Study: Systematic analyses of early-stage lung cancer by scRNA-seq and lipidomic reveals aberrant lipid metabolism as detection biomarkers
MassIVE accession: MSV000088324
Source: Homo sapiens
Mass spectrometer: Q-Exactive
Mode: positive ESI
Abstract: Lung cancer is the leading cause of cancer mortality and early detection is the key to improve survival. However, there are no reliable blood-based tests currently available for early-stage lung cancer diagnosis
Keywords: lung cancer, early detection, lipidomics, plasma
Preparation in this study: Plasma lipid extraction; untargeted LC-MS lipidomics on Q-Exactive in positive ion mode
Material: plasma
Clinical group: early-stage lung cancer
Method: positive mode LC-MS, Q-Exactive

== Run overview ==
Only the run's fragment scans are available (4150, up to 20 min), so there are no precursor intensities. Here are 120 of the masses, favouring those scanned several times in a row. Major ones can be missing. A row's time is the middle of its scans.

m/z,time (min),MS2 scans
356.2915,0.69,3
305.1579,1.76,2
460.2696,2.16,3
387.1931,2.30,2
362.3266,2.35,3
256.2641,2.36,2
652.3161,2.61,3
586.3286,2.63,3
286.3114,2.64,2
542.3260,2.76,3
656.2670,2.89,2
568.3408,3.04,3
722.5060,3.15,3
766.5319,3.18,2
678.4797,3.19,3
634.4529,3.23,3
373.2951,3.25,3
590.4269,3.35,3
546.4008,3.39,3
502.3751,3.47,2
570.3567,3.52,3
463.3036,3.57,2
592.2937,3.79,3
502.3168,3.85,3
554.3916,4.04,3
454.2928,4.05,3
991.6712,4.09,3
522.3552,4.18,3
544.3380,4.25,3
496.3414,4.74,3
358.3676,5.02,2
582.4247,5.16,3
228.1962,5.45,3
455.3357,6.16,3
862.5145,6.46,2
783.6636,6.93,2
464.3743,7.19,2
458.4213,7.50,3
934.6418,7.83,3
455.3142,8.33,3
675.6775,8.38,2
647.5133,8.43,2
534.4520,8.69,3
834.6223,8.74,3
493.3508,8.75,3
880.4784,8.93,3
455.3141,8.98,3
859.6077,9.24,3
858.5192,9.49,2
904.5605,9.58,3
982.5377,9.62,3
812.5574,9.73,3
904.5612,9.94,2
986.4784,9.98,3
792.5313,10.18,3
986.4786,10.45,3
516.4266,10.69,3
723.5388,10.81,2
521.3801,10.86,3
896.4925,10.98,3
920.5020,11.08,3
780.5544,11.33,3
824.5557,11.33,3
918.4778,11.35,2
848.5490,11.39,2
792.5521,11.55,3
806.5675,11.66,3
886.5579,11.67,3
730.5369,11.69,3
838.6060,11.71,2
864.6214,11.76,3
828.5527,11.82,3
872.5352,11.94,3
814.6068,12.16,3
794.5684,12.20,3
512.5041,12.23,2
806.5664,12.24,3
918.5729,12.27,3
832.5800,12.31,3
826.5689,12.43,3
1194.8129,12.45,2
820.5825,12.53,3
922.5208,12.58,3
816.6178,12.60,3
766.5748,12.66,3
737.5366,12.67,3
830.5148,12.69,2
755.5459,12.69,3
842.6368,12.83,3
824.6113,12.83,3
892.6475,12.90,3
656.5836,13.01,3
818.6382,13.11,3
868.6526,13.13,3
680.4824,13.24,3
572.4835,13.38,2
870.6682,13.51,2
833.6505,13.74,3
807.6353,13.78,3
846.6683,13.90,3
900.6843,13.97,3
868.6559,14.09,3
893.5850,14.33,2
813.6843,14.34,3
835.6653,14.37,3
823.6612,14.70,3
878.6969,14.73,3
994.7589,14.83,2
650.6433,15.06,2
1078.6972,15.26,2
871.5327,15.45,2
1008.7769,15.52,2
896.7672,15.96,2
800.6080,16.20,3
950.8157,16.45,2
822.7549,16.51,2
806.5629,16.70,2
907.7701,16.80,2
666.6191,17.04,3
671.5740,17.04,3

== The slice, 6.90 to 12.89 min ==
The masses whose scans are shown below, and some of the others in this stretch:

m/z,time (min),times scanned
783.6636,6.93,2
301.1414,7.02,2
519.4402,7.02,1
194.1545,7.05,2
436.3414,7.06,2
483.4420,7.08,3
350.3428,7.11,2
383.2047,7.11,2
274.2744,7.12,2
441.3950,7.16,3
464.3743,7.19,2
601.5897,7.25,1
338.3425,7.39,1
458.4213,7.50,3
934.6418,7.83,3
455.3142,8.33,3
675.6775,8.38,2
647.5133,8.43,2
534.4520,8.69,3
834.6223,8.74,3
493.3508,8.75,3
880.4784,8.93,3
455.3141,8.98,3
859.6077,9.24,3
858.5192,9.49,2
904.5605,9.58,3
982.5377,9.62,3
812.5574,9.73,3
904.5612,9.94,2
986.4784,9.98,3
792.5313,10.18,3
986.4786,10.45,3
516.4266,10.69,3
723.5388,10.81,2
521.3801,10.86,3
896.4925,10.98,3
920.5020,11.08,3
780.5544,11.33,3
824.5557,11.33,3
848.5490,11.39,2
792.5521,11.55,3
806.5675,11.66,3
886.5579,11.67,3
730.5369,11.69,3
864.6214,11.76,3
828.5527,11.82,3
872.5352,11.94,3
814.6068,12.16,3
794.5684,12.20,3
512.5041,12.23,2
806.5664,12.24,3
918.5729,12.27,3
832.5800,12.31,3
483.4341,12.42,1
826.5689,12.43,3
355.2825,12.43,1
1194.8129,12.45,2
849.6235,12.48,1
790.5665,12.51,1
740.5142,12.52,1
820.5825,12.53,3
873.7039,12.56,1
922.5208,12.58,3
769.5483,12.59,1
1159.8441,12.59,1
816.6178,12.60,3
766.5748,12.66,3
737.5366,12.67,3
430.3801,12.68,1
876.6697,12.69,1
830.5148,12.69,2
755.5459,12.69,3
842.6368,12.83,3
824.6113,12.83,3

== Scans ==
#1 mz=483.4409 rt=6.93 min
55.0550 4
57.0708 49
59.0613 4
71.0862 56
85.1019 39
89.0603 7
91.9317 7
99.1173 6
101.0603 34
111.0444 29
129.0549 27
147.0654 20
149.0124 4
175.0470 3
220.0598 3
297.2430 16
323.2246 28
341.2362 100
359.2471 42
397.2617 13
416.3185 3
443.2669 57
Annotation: Likely formula C30H58O4 ([M+H]+, ion C30H59O4+). Likely class: Fatty Acyls.
Peak assignments: m/z 297.2430 C18H33O3+ (loss of C12H26O); m/z 147.0654 C6H11O4+; m/z 129.0549 C6H9O3+; m/z 111.0444 C6H7O2+; m/z 101.0603 C5H9O2+; m/z 99.1173 C7H15+; m/z 85.1019 C6H13+; m/z 71.0862 C5H11+; m/z 57.0708 C4H9+; m/z 55.0550 C4H7+
Structure candidates for C30H58O4 [M+H]+, most likely first: bis(10-methylundecyl) hexanedioate, CC(C)CCCCCCCCCOC(=O)CCCCC(=O)OCCCCCCCCCC(C)C: 0.17; didodecyl hexanedioate, CCCCCCCCCCCCOC(=O)CCCCC(=O)OCCCCCCCCCCCC: 0.15; bis(2-ethyldecyl) hexanedioate, CCCCCCCCC(CC)COC(=O)CCCCC(=O)OCC(CC)CCCCCCCC: 0.05; bis(2-butyloctyl) hexanedioate, CCCCCCC(CCCC)COC(=O)CCCCC(=O)OCC(CCCC)CCCCCC: 0.04; none of these: 0.59

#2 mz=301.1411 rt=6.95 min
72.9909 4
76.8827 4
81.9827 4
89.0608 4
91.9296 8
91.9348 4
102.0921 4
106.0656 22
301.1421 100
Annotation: Fragments with one fitting formula: 106.0656 C7H8N+, 89.0608 C4H9O2+. Formula: undetermined. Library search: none.

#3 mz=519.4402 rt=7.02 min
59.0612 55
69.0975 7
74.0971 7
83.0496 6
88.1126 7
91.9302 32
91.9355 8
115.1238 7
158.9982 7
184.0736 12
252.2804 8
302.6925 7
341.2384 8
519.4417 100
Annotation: Ion formula probably C31H60NaO4+. This ion alone may not settle the call.

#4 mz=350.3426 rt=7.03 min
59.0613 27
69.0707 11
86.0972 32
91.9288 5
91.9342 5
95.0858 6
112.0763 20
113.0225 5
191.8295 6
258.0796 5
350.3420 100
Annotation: Likely formula C23H43NO ([M+H]+, ion C23H44NO+). Likely class: Piperidines.
Peak assignments: m/z 350.3420 precursor; m/z 112.0763 C6H10NO+; m/z 95.0858 C7H11+; m/z 86.0972 C5H12N+; m/z 69.0707 C5H9+

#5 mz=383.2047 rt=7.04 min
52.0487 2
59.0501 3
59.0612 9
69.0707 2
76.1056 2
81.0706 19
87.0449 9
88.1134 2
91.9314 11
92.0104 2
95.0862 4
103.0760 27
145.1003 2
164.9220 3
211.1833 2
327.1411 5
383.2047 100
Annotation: Likely Tributyl citrate, CCCCOC(=O)CC(O)(CC(=O)OCCCC)C(=O)OCCCC (C18H32O7, [M+Na]+). A better scan would help confirm this.
Peak assignments: m/z 383.2047 precursor; m/z 327.1411 C14H24NaO7+ (loss of C4H8); m/z 103.0760 C5H11O2+ from *C(=O)OCCCC; m/z 95.0862 C7H11+; m/z 87.0449 C4H7O2+; m/z 81.0706 C6H9+; m/z 69.0707 C5H9+; m/z 59.0501 C3H7O+
Structure candidates for C18H32O7 [M+Na]+, most likely first: Tributyl citrate, CCCCOC(=O)CC(O)(CC(=O)OCCCC)C(=O)OCCCC: 0.73; none of these: 0.27

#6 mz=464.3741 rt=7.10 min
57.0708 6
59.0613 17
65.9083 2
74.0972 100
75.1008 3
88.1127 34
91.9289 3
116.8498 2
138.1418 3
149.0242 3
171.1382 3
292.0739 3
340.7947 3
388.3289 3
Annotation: Ion formula probably C28H50NO4+. A better scan would help confirm this.
Peak assignments: m/z 88.1127 C5H14N+; m/z 74.0972 C4H12N+; m/z 57.0708 C4H9+

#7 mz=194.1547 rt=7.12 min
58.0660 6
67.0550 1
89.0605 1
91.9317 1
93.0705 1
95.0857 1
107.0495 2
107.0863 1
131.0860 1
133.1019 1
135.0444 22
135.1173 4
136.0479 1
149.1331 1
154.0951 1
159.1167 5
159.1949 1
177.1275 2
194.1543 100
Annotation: Likely formula C12H19NO ([M+H]+, ion C12H20NO+).

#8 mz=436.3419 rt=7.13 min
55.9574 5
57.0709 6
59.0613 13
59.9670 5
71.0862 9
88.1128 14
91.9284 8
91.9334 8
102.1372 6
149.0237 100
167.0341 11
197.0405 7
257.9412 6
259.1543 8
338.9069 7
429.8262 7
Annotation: Composition C26H46NO4+; not identified further. Likely class: Benzene and substituted derivatives. A better scan would help confirm this.
Peak assignments: m/z 167.0341 C8H7O4+; m/z 149.0237 C8H5O3+; m/z 71.0862 C5H11+; m/z 57.0709 C4H9+

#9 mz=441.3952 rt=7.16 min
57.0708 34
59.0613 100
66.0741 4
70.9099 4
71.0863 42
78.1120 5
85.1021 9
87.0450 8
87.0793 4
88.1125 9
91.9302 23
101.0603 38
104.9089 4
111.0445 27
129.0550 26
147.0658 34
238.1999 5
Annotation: Likely formula C27H52O4 ([M+H]+, ion C27H53O4+). Likely class: Fatty Acyls.
Peak assignments: m/z 147.0658 C6H11O4+; m/z 129.0550 C6H9O3+; m/z 111.0445 C6H7O2+; m/z 101.0603 C5H9O2+; m/z 87.0450 C4H7O2+; m/z 85.1021 C6H13+; m/z 71.0863 C5H11+; m/z 57.0708 C4H9+
Structure candidates for C27H52O4 [M+H]+, most likely first: CCCCCCCCCCCCCOC(=O)CCCCC(=O)OCCCCCCCC (in silico): 0.14; none of these: 0.86

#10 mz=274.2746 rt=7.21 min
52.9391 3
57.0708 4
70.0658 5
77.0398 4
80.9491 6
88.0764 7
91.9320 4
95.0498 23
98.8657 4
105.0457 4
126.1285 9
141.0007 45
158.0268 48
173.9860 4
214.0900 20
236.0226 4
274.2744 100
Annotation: Composition C16H36NO2+; not identified further.

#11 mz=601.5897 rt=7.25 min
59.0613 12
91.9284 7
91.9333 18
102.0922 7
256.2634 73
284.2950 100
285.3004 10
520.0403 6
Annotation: Candidate ion formulas, none certain: C36H77N2O4+, score 0.51. Assuming C36H77N2O4+: assigned ions: 284.2950 C18H38NO+, 256.2634 C16H34NO+, 102.0922 C5H12NO+, 59.0613 C2H7N2+. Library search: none.

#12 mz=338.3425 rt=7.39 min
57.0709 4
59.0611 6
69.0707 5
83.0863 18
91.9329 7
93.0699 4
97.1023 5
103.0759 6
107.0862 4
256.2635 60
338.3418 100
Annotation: Tentatively N-cyclohexylhexadecanamide, CCCCCCCCCCCCCCCC(=O)NC1CCCCC1 or a related isomer (C22H43NO, [M+H]+).
Peak assignments: m/z 338.3418 precursor; m/z 256.2635 C16H34NO+ (loss of C6H10); m/z 107.0862 C8H11+; m/z 97.1023 C7H13+; m/z 93.0699 C7H9+; m/z 83.0863 C6H11+; m/z 69.0707 C5H9+; m/z 57.0709 C4H9+

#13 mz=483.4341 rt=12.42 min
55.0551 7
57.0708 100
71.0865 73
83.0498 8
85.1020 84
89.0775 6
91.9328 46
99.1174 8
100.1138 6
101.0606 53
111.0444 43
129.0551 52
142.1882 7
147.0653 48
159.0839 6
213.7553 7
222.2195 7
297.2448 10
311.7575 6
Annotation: Fragments with one fitting formula: 100.1138 C6H14N+, 99.1174 C7H15+, 85.1020 C6H13+, 71.0865 C5H11+, 57.0708 C4H9+, 55.0551 C4H7+. Candidate ion formulas, none certain: C32H55N2O+, score 0.12. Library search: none.

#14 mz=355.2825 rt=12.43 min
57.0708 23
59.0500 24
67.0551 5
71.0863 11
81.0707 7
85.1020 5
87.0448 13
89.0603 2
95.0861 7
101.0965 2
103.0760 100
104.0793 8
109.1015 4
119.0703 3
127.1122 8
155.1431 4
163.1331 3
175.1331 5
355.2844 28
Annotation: Ion formula probably C21H39O4+. A better scan would help confirm this.
Peak assignments: m/z 355.2844 precursor; m/z 175.1331 C9H19O3+ (loss of C12H20O); m/z 155.1431 C10H19O+; m/z 127.1122 C8H15O+; m/z 109.1015 C8H13+; m/z 103.0760 C5H11O2+; m/z 95.0861 C7H11+; m/z 87.0448 C4H7O2+; m/z 85.1020 C6H13+; m/z 81.0707 C6H9+; m/z 71.0863 C5H11+; m/z 67.0551 C5H7+; m/z 59.0500 C3H7O+; m/z 57.0708 C4H9+

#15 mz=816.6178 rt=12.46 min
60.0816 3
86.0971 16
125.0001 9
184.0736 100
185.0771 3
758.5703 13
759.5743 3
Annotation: Ion formula probably C45H87NO9P+.
Peak assignments: m/z 758.5703 C42H81NO8P+ (loss of C3H6O); m/z 184.0736 C5H15NO4P+; m/z 125.0001 C2H6O4P+; m/z 86.0971 C5H12N+

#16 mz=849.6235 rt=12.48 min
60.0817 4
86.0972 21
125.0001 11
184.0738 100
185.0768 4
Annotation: Ion formula probably C49H87NO8P+.

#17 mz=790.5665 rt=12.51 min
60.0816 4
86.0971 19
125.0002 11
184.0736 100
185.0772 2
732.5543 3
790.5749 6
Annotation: Tentatively the lipid PC 34:2;O2 (C42H80NO10P, [M+H]+).
Peak assignments: m/z 184.0736 C5H15NO4P+; m/z 125.0002 C2H6O4P+; m/z 86.0971 C5H12N+

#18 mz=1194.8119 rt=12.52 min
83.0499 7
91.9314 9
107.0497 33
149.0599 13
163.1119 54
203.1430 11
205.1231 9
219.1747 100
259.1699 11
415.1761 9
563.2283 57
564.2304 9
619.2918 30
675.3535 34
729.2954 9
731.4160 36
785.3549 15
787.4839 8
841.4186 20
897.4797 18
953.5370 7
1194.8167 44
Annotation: Likely Antioxidant 1010, CC(C)(C)c1cc(CCC(=O)OCC(COC(=O)CCc2cc(C(C)(C)C)c(O)c(C(C)(C)C)c2)(COC(=O)CCc2cc(C(C)(C)C)c(O)c(C(C)(C)C)c2)COC(=O)CCc2cc(C(C)(C)C)c(O)c(C(C)(C)C)c2)cc(C(C)(C)C)c1O (C73H108O12, [M+NH4]+).
Peak assignments: m/z 1194.8167 precursor; m/z 897.4797 C53H69O12+; m/z 841.4186 C49H61O12+; m/z 787.4839 C48H67O9+; m/z 785.3549 C45H53O12+; m/z 731.4160 C44H59O9+; m/z 729.2954 C41H45O12+; m/z 675.3535 C40H51O9+; m/z 415.1761 C23H27O7+; m/z 259.1699 C17H23O2+; m/z 219.1747 C15H23O+ from *Cc1cc(C(C)(C)C)c(O)c(C(C)(C)C)c1; m/z 205.1231 C13H17O2+; m/z 203.1430 C14H19O+; m/z 163.1119 C11H15O+; m/z 149.0599 C9H9O2+; m/z 107.0497 C7H7O+ hydroxybenzyl; m/z 83.0499 C5H7O+
Structure candidates for C73H108O12 [M+NH4]+, most likely first: Antioxidant 1010, CC(C)(C)c1cc(CCC(=O)OCC(COC(=O)CCc2cc(C(C)(C)C)c(O)c(C(C)(C)C)c2)(COC(=O)CCc2cc(C(C)(C)C)c(O)c(C(C)(C)C)c2)COC(=O)CCc2cc(C(C)(C)C)c(O)c(C(C)(C)C)c2)cc(C(C)(C)C)c1O: 0.83; none of these: 0.17

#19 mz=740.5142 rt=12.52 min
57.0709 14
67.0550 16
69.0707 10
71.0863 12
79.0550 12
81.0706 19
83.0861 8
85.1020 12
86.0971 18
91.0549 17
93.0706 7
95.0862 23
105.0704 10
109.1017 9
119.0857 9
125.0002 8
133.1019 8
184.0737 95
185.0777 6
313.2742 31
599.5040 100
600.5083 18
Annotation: Fragments with one fitting formula: 133.1019 C10H13+, 119.0857 C9H11+, 109.1017 C8H13+, 105.0704 C8H9+, 95.0862 C7H11+, 93.0706 C7H9+, 91.0549 C7H7+, 86.0971 C5H12N+, 85.1020 C6H13+, 83.0861 C6H11+, 81.0706 C6H9+, 79.0550 C6H7+, 71.0863 C5H11+, 69.0707 C5H9+, 67.0550 C5H7+, 57.0709 C4H9+. Candidate ion formulas, none certain: C41H76NO6P2+, score 0.18. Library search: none.

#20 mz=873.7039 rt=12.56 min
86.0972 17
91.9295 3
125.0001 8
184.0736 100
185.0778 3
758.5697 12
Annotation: Likely formula C49H94NO8P ([M+NH4]+, ion C49H98N2O8P+).
Peak assignments: m/z 758.5697 C42H81NO8P+ (loss of C7H17N); m/z 184.0736 C5H15NO4P+; m/z 125.0001 C2H6O4P+; m/z 86.0972 C5H12N+

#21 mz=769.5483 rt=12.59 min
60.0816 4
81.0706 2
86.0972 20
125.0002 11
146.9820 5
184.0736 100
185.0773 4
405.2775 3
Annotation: Likely formula C42H74NO8P ([M+NH4]+, ion C42H78N2O8P+).
Peak assignments: m/z 184.0736 C5H15NO4P+; m/z 125.0002 C2H6O4P+; m/z 86.0972 C5H12N+

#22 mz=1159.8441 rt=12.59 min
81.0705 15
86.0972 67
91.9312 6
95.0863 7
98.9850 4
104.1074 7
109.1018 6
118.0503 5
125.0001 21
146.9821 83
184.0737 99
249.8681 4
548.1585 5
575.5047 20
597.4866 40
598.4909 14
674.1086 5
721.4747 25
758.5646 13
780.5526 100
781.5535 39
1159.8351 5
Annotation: Fragments with one fitting formula: 118.0503 C4H8NO3+, 109.1018 C8H13+, 104.1074 C5H14NO+, 95.0863 C7H11+, 86.0972 C5H12N+, 81.0705 C6H9+. Formula: undetermined. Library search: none.

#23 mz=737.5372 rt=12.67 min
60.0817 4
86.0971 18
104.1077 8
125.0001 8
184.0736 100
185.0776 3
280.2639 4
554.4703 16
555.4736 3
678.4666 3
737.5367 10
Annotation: Fragments with one fitting formula: 104.1077 C5H14NO+, 86.0971 C5H12N+. Formula: undetermined. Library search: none.

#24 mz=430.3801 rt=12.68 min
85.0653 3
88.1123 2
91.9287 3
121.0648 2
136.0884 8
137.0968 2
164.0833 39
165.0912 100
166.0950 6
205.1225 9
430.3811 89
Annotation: Candidate ion formulas, none certain: C27H48N3O+, score 0.74. If right, neutral C27H47N3O, [M+H]+. Assuming C27H48N3O+: peaks explained: 164.0833 C8H10N3O+, 136.0884 C7H10N3+. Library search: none.

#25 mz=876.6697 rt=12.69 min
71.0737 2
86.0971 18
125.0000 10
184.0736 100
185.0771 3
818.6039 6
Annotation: Likely the lipid PC 40:1;O2 (C48H94NO10P, [M+H]+).
Peak assignments: m/z 184.0736 C5H15NO4P+; m/z 125.0000 C2H6O4P+; m/z 86.0971 C5H12N+

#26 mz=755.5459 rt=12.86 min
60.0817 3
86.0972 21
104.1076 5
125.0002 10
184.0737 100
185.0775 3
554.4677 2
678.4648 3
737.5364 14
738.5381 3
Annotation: Mass differences fit H2O to 737.5364. Fragments with one fitting formula: 86.0972 C5H12N+. Formula: undetermined. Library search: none.

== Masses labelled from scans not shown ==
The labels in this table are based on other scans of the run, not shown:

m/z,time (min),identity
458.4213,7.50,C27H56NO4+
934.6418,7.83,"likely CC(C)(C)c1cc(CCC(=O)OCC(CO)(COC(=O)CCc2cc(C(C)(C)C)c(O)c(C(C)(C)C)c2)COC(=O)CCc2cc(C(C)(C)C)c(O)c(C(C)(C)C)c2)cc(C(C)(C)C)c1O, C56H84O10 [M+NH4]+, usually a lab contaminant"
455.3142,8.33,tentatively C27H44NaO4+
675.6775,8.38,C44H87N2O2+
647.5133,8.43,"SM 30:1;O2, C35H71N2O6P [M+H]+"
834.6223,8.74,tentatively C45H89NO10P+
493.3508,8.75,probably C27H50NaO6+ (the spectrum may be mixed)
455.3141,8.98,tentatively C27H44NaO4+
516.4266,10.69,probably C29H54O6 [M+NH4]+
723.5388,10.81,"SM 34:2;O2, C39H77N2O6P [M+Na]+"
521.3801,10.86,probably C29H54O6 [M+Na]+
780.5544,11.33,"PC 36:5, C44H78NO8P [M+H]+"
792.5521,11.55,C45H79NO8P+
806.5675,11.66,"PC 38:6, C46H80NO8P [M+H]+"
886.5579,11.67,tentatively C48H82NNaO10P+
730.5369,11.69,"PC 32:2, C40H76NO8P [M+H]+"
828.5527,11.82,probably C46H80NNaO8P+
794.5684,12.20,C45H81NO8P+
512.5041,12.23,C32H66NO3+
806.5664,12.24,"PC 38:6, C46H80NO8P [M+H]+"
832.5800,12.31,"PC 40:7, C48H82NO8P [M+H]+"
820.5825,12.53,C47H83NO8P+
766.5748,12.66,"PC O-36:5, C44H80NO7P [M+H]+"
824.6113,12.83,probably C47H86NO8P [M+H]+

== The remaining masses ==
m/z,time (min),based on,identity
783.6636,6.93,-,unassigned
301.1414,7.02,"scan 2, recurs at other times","unassigned (perhaps background, or a peak's tail)"
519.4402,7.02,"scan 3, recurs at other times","tentatively C31H60NaO4+ (perhaps background, or a peak's tail)"
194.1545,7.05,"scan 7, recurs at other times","probably C12H19NO [M+H]+ (perhaps background, or a peak's tail)"
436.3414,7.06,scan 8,probably C26H46NO4+
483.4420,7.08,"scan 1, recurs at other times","probably C30H58O4 [M+H]+ (perhaps background, or a peak's tail)"
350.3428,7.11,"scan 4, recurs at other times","probably C23H43NO [M+H]+ (perhaps background, or a peak's tail)"
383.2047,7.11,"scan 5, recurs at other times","likely Tributyl citrate, C18H32O7 [M+Na]+, usually a lab contaminant (perhaps background, or a peak's tail)"
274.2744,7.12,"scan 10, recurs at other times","probably C16H36NO2+ (perhaps background, or a peak's tail)"
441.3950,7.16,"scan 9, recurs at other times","probably C27H52O4 [M+H]+ (perhaps background, or a peak's tail)"
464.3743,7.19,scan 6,tentatively C28H50NO4+
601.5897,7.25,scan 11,unassigned
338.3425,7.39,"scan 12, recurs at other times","tentatively N-cyclohexylhexadecanamide or an isomer, C22H43NO [M+H]+, usually a lab contaminant (perhaps background, or a peak's tail)"
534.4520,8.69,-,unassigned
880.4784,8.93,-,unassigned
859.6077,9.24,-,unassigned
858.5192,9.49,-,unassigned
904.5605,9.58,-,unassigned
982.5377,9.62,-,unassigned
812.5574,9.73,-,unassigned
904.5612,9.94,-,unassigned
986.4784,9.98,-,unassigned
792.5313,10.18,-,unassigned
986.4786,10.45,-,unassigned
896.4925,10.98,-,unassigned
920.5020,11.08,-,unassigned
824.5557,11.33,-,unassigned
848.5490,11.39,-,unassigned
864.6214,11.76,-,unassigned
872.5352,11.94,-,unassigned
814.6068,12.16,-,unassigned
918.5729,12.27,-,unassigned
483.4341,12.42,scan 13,unassigned
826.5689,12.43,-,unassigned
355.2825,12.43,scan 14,tentatively C21H39O4+
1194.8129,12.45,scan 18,"likely Antioxidant 1010, C73H108O12 [M+NH4]+, usually a lab contaminant"
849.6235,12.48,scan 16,perhaps an isotope peak of C49H87NO8P+
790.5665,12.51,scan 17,"tentatively PC 34:2;O2, C42H80NO10P [M+H]+"
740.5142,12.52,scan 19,unassigned
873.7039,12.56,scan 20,probably C49H94NO8P [M+NH4]+
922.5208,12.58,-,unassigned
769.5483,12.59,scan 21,probably C42H74NO8P [M+NH4]+
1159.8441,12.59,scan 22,unassigned
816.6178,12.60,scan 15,tentatively C45H87NO9P+
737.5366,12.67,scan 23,unassigned
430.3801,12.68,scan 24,unassigned
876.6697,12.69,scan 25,"likely PC 40:1;O2, C48H94NO10P [M+H]+"
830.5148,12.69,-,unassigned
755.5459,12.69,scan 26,unassigned
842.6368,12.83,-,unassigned